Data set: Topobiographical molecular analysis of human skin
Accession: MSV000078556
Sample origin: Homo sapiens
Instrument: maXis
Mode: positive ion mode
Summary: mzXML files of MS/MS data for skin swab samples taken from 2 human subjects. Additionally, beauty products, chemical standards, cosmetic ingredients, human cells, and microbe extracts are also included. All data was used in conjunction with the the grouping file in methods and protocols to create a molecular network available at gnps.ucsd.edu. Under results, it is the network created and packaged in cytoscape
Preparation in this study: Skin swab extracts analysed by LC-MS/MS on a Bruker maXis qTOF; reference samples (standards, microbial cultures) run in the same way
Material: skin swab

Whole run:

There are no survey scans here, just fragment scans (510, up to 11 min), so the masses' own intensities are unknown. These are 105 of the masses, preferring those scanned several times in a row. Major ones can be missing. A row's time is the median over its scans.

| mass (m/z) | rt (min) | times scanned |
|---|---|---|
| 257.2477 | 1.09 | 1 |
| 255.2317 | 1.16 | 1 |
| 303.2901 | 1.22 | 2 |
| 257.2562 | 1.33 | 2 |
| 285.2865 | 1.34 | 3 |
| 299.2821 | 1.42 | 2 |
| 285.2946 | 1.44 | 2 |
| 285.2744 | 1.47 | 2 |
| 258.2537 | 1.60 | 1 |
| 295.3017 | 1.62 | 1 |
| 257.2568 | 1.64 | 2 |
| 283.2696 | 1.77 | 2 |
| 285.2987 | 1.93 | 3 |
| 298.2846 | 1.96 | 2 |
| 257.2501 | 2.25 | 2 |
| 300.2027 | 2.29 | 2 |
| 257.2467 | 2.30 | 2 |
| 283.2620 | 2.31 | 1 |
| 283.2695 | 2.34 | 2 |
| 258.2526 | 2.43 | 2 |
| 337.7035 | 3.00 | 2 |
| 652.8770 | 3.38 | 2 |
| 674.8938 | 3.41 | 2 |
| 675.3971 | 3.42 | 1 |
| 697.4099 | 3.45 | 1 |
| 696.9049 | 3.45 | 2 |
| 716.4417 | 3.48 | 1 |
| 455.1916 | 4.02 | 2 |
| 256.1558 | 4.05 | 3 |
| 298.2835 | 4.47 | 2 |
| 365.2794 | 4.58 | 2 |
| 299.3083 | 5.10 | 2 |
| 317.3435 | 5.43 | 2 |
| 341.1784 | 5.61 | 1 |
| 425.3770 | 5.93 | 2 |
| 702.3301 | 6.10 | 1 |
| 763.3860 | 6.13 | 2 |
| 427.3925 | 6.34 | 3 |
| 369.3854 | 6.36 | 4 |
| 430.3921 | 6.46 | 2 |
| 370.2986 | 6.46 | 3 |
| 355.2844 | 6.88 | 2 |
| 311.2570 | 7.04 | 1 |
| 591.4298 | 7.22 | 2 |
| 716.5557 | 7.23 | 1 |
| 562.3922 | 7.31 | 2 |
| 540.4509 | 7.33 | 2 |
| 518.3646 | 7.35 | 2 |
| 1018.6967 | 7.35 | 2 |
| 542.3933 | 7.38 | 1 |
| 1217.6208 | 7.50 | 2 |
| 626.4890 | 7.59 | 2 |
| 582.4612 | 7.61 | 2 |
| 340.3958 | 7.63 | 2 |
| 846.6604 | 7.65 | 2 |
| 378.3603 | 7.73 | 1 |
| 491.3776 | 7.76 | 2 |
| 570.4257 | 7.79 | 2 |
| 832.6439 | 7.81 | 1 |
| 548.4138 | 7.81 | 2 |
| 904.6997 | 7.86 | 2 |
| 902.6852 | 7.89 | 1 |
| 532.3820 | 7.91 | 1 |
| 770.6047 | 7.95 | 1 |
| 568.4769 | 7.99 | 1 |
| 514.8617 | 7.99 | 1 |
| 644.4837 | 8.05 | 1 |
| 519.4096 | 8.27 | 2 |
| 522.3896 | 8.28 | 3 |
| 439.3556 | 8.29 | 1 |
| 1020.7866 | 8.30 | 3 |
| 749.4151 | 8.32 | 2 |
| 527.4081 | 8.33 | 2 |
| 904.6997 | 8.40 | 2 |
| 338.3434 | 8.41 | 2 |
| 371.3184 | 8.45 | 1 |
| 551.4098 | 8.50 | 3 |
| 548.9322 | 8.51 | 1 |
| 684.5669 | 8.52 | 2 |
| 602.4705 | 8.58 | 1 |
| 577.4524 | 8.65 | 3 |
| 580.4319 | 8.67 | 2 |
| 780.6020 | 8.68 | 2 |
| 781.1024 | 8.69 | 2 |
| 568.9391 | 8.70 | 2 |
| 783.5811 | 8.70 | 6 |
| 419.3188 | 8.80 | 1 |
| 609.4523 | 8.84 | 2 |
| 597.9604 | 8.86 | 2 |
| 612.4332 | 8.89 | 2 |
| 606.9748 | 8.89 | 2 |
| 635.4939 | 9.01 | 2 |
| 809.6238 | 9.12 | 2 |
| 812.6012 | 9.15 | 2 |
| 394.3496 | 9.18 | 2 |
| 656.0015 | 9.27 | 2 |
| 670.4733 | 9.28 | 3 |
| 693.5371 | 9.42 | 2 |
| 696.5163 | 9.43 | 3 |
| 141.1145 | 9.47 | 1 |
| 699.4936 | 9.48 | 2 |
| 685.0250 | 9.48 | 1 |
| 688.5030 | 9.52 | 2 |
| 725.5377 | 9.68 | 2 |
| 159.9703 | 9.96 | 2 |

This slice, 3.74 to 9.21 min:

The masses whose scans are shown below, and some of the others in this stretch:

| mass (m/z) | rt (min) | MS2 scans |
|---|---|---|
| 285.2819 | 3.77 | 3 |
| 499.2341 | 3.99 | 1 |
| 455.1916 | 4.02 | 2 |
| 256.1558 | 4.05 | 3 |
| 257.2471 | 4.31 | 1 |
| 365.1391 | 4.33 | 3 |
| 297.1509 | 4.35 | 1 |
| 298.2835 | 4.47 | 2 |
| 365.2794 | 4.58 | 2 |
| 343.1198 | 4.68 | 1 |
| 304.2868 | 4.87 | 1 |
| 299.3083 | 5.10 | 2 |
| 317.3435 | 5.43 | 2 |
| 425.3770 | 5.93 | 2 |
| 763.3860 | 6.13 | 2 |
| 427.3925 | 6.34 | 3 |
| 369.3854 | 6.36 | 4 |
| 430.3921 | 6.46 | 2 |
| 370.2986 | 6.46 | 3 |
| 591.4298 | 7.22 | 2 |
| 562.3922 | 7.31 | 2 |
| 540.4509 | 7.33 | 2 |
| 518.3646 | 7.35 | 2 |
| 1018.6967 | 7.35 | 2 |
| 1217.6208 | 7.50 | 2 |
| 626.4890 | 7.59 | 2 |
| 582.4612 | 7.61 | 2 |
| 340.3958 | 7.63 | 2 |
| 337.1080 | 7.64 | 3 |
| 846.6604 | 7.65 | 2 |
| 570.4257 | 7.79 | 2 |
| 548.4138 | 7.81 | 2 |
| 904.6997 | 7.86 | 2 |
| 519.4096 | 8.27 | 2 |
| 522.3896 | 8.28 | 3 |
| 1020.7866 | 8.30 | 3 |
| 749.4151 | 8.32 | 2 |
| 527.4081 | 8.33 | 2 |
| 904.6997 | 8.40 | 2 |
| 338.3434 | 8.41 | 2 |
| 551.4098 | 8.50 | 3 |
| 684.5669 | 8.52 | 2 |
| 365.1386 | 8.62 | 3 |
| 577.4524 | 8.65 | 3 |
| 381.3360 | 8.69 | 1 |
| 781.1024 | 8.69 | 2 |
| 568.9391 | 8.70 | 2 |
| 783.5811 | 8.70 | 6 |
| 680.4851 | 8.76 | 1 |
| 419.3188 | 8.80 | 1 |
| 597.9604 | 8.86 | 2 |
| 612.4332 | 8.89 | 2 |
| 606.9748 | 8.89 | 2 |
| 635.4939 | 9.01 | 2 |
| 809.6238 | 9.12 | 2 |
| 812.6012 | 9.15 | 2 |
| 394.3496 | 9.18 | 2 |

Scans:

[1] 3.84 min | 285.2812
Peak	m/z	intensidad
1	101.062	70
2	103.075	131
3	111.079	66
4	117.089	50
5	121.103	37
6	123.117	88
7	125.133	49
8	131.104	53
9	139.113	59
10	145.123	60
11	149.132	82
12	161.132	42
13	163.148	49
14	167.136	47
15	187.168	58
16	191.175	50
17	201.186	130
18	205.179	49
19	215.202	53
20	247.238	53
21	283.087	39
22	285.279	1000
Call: Best ion formula, uncertain: C18H37O2+.

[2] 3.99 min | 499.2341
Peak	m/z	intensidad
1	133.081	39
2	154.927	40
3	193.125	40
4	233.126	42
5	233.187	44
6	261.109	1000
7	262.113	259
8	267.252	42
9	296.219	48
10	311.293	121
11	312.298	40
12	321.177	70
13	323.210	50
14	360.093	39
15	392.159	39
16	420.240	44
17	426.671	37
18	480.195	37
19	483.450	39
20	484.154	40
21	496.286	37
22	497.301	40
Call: Best ion formula, uncertain: C26H36NaO8+. This scan alone may not settle the call. Estimated probability 0.80.
Annotated peaks:
- 321.177 = C20H26NaO2+

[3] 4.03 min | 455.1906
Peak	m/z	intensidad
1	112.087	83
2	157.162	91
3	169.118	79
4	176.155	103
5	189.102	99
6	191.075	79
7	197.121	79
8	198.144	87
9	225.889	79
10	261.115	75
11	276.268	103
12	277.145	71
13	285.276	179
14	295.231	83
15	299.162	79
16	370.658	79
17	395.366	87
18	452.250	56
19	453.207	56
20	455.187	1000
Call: Ion formula C20H32NaO10+; adduct and structure open. This ion alone may not settle the call.

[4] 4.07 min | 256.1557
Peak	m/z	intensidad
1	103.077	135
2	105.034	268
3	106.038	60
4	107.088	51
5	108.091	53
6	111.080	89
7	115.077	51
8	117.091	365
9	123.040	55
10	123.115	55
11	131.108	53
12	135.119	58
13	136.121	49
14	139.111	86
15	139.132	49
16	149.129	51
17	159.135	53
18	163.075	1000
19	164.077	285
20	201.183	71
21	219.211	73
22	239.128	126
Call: Best ion formula, uncertain: C13H22NO4+. Estimated probability 0.63.
Annotated peaks:
- 103.077 = C5H11O2+
- 105.034 = C7H5O+
- 111.080 = C7H11O+
- 117.091 = C6H13O2+
- 123.115 = C9H15+
- 139.111 = C9H15O+
- 163.075 = C10H11O2+
- 239.128 = C13H19O4+ (NH3 lost)

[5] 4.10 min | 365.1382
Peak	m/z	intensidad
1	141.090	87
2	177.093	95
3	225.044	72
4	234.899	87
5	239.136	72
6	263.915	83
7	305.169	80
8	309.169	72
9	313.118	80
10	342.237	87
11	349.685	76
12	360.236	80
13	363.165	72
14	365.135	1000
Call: Best ion formula, uncertain: C20H22NaO5+. This ion alone may not settle the call.

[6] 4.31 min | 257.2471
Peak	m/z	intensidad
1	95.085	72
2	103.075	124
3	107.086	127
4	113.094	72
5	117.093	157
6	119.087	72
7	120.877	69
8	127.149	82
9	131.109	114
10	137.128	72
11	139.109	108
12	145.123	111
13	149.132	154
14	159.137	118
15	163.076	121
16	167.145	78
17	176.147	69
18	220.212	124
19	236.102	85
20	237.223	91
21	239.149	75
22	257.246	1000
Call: Best ion formula, uncertain: C16H33O2+.

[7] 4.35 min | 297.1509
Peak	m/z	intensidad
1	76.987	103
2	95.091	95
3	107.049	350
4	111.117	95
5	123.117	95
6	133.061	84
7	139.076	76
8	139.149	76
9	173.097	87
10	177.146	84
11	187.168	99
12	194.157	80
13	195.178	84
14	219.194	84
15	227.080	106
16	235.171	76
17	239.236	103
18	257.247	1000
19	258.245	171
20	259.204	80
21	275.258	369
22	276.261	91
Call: Best ion formula, uncertain: C19H21O3+. This scan alone may not settle the call. Some main peaks are unassigned, so the spectrum may be mixed.

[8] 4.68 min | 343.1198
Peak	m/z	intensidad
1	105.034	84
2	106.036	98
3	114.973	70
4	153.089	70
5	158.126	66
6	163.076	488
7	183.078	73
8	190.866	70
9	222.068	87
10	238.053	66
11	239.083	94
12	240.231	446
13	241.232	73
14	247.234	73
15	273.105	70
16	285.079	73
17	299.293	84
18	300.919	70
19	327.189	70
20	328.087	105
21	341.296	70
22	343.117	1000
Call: Ion formula C19H19O6+; adduct and structure open. This scan alone may not settle the call.

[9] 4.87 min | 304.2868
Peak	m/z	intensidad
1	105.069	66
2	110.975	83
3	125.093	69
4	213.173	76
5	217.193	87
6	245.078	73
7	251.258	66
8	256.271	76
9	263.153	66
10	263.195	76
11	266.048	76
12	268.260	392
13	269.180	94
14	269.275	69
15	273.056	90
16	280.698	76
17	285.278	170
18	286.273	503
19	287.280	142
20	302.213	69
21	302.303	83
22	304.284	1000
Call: Best ion formula, uncertain: C17H38NO3+.

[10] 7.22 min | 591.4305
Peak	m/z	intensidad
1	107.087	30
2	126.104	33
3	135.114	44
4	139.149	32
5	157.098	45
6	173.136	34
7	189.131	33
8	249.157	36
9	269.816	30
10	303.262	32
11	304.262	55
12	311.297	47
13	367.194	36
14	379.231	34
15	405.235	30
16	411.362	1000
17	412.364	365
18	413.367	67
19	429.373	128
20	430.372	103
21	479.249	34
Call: Likely formula C35H58O7 ([M+H]+, ion C35H59O7+). Estimated probability 0.75.
Annotated peaks:
- 411.362 = C29H47O+
- 429.373 = C29H49O2+
Chance of each structure for C35H58O7 [M+H]+:
- CCC(CCC(C)C1CCC2C3C(=O)C=C4CC(OC5OC(CO)C(O)C(O)C5O)CCC4(C)C3CCC12C)C(C)C: 0.45
- none of these: 0.55

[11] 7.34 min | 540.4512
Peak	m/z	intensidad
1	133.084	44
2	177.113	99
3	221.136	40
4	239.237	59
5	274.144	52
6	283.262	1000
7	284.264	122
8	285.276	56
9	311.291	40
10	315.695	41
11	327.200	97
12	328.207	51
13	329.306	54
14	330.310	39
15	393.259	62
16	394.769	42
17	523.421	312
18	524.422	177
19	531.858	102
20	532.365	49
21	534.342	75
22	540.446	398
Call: [M+NH4]+ of C28H58O8; a weak lead is CCCCCCCCCCCCCCOCCOCCOCCOCCOCCOCCOCCO or something close to it. This scan alone may not settle the call. Estimated probability 0.53.
Annotated peaks:
- 239.237 = C16H31O+
- 283.262 = C18H35O2+
- 285.276 = C18H37O2+
- 327.200 = C14H31O8+
- 523.421 = C28H59O8+ (NH3 lost)
- 540.446 = C28H62NO8+ precursor

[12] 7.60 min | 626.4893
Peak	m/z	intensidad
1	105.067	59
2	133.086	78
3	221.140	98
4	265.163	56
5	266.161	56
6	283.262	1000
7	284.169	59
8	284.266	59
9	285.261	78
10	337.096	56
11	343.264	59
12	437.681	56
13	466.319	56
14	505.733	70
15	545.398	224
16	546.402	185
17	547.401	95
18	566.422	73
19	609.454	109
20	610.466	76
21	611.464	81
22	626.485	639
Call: [M+NH4]+ of C32H64O10; a weak lead is CCCCCCCCCCCCCCCC(=O)OCCOCCOCCOCCOCCOCCOCCOCCO or something close to it. This scan alone may not settle the call. Estimated probability 0.55.
Annotated peaks:
- 133.086 = C6H13O3+
- 265.163 = C12H25O6+
- 266.161 = C11H24NO6+
- 283.262 = C18H35O2+
- 284.169 = C11H26NO7+
- 343.264 = C23H35O2+
- 545.398 = C30H57O8+
- 546.402 = C29H56NO8+
- 566.422 = C29H60NO9+ (C3H8O lost)
- 609.454 = C32H65O10+ (NH3 lost)
- 626.485 = C32H68NO10+ precursor

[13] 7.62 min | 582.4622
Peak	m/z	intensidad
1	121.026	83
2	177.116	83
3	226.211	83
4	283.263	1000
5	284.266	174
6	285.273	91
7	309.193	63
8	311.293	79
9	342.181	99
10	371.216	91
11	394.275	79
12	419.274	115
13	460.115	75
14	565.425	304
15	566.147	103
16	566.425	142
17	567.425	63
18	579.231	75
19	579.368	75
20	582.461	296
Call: [M+NH4]+ of C30H60O9; a weak lead is CCCCCCCCCCCCCCCC(=O)OCCOCCOCCOCCOCCOCCOCCO or something close to it. This scan alone may not settle the call. Estimated probability 0.60.
Annotated peaks:
- 283.263 = C18H35O2+
- 311.293 = C20H39O2+
- 394.275 = C19H40NO7+
- 565.425 = C30H61O9+ (NH3 lost)
- 566.425 = C29H60NO9+ (CH4 lost)
- 582.461 = C30H64NO9+ precursor

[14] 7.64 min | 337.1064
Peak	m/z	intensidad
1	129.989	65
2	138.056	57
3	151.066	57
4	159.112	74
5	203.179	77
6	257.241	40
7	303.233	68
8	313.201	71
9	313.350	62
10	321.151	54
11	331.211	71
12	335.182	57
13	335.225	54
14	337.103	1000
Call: Best ion formula, uncertain: C18H18NaO5+. This ion alone may not settle the call.

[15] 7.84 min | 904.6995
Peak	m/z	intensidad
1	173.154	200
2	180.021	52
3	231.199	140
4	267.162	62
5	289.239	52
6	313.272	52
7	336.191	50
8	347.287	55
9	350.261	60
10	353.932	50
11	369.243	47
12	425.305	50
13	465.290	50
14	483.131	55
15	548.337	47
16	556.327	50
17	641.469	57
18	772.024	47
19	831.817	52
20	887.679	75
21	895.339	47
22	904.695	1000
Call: Best ion formula, uncertain: C46H98NO15+. This ion alone may not settle the call. Estimated probability 0.61.
Annotated peaks:
- 173.154 = C10H21O2+
- 313.272 = C19H37O3+
- 904.695 = C46H98NO15+ precursor

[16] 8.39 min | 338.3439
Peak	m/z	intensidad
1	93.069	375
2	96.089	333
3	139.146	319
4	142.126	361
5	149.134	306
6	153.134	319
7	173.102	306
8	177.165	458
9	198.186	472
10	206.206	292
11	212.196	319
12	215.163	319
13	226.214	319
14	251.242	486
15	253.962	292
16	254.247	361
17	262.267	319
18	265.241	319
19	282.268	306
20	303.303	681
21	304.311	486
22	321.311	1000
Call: Best ion formula, uncertain: C22H44NO+. Estimated probability 0.69.
Annotated peaks:
- 93.069 = C7H9+
- 139.146 = C10H19+
- 177.165 = C13H21+
- 198.186 = C12H24NO+
- 226.214 = C14H28NO+
- 254.247 = C16H32NO+ (C6H12 lost)
- 303.303 = C22H39+ (H2O + NH3 lost)
- 321.311 = C22H41O+ (NH3 lost)

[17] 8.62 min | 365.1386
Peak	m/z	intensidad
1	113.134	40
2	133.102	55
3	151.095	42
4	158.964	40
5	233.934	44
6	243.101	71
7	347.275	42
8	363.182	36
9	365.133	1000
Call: Tentatively Di(propylene glycol) dibenzoate, CC(COCC(C)OC(=O)c1ccccc1)OC(=O)c1ccccc1 (C20H22O5, [M+Na]+). This ion alone may not settle the call. Estimated probability 0.52.
Annotated peaks:
- 113.134 = C8H17+
- 133.102 = C10H13+
- 151.095 = C6H15O4+
- 243.101 = C15H15O3+
- 365.133 = C20H22NaO5+ precursor

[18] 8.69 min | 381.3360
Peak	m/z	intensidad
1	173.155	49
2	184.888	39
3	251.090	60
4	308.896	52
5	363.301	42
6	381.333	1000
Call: Best ion formula, uncertain: C24H45O3+. This ion alone may not settle the call.

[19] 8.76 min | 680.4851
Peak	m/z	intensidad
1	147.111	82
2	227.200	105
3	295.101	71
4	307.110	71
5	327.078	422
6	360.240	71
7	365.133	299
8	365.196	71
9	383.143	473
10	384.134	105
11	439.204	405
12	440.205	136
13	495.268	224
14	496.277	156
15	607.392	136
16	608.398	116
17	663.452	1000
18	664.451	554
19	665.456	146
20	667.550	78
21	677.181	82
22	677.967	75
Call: Best ion formula, uncertain: C42H67NO4P+. Estimated probability 0.84.
Annotated peaks:
- 383.143 = C22H24O4P+
- 384.134 = C21H23NO4P+
- 439.204 = C26H32O4P+
- 495.268 = C30H40O4P+
- 607.392 = C38H56O4P+ (C4H11N lost)
- 663.452 = C42H64O4P+ (NH3 lost)
- 664.451 = C41H63NO4P+ (CH4 lost)

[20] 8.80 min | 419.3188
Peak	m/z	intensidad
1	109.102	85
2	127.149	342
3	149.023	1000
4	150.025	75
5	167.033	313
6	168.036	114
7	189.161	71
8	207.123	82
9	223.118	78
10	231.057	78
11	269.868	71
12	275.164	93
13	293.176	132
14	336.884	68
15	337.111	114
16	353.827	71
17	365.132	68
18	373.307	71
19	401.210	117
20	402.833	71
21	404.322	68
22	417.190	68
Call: Best ion formula, uncertain: C26H43O4+. Estimated probability 0.79. Class: Benzene and substituted derivatives.
Annotated peaks:
- 109.102 = C8H13+
- 127.149 = C9H19+
- 149.023 = C8H5O3+
- 167.033 = C8H7O4+
- 189.161 = C14H21+
- 275.164 = C17H23O3+
- 293.176 = C17H25O4+
- 373.307 = C25H41O2+ (CH2O2 lost)
Chance of each structure for C26H42O4 [M+H]+:
- Diisononyl phthalate, CC(C)CCCCCCOC(=O)c1ccccc1C(=O)OCCCCCCC(C)C: 0.04
- Bis(3,5,5-trimethylhexyl) phthalate, CC(CCOC(=O)c1ccccc1C(=O)OCCC(C)CC(C)(C)C)CC(C)(C)C: 0.04
- bis(2-ethylheptyl) benzene-1,2-dicarboxylate, CCCCCC(CC)COC(=O)c1ccccc1C(=O)OCC(CC)CCCCC: 0.03
- none of these: 0.89

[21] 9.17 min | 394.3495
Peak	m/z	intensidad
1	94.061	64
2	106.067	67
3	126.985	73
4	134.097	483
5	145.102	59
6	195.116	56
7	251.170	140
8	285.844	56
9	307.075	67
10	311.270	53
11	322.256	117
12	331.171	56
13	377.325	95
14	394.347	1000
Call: Likely DODPA, CC(C)(C)CC(C)(C)c1ccc(Nc2ccc(C(C)(C)CC(C)(C)C)cc2)cc1 (C28H43N, [M+H]+).

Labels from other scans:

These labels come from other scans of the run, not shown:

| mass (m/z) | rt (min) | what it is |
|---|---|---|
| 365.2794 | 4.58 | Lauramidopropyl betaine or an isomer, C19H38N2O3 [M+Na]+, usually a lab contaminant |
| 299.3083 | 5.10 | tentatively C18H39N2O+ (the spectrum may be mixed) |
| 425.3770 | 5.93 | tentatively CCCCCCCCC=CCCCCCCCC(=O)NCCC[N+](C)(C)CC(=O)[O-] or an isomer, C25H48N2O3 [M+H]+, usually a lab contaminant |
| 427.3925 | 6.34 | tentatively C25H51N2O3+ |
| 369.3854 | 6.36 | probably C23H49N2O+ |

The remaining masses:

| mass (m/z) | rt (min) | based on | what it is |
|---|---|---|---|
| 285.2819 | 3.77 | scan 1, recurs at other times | tentatively C18H37O2+ (perhaps background, or a peak's tail) |
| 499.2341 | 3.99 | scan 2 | tentatively C26H36NaO8+ |
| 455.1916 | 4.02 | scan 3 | probably C20H32NaO10+ |
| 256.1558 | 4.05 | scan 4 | tentatively C13H22NO4+ |
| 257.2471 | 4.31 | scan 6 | tentatively C16H33O2+ |
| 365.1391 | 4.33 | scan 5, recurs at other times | tentatively C20H22NaO5+ (perhaps background, or a peak's tail) |
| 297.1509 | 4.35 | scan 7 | tentatively C19H21O3+ (the spectrum may be mixed) |
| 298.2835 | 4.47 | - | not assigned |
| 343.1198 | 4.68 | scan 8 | probably C19H19O6+ |
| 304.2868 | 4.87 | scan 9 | tentatively C17H38NO3+ |
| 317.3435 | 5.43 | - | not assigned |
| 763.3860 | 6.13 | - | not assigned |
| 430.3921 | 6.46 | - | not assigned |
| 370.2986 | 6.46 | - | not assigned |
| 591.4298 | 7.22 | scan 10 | probably C35H58O7 [M+H]+ |
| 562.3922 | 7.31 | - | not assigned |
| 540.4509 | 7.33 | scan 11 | tentatively CCCCCCCCCCCCCCOCCOCCOCCOCCOCCOCCOCCO or an isomer, C28H58O8 [M+NH4]+, usually a lab contaminant |
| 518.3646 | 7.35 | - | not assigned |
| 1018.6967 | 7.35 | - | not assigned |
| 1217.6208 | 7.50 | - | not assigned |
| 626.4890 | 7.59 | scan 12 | tentatively CCCCCCCCCCCCCCCC(=O)OCCOCCOCCOCCOCCOCCOCCOCCO or an isomer, C32H64O10 [M+NH4]+, usually a lab contaminant |
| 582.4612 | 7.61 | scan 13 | tentatively CCCCCCCCCCCCCCCC(=O)OCCOCCOCCOCCOCCOCCOCCO or an isomer, C30H60O9 [M+NH4]+, usually a lab contaminant |
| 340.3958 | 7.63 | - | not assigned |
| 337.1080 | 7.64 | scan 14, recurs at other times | tentatively C18H18NaO5+ (perhaps background, or a peak's tail) |
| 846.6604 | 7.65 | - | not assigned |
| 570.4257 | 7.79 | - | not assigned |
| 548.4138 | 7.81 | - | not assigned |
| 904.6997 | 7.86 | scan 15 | tentatively C46H98NO15+ |
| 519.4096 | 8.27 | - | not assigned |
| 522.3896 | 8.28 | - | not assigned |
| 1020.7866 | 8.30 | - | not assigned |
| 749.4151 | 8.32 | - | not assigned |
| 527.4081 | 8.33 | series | likely an ethoxylated polymer, one of a series with steps of C2H4O |
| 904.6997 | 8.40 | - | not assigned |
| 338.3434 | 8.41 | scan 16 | tentatively C22H44NO+ |
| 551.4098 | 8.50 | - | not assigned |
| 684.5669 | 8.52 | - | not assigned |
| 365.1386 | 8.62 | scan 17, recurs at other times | tentatively Di(propylene glycol) dibenzoate, C20H22O5 [M+Na]+, usually a lab contaminant (perhaps background, or a peak's tail) |
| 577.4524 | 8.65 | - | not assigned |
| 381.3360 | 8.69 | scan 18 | tentatively C24H45O3+ |
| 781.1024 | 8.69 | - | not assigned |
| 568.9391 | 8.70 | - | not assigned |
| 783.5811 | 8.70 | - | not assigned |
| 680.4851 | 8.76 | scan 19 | tentatively C42H67NO4P+ |
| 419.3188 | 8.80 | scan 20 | tentatively C26H43O4+ |
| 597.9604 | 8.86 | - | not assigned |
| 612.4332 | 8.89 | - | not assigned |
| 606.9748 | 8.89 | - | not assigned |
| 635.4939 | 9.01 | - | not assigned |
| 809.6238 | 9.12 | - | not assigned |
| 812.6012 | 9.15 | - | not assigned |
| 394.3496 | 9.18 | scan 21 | likely DODPA, C28H43N [M+H]+, usually a lab contaminant |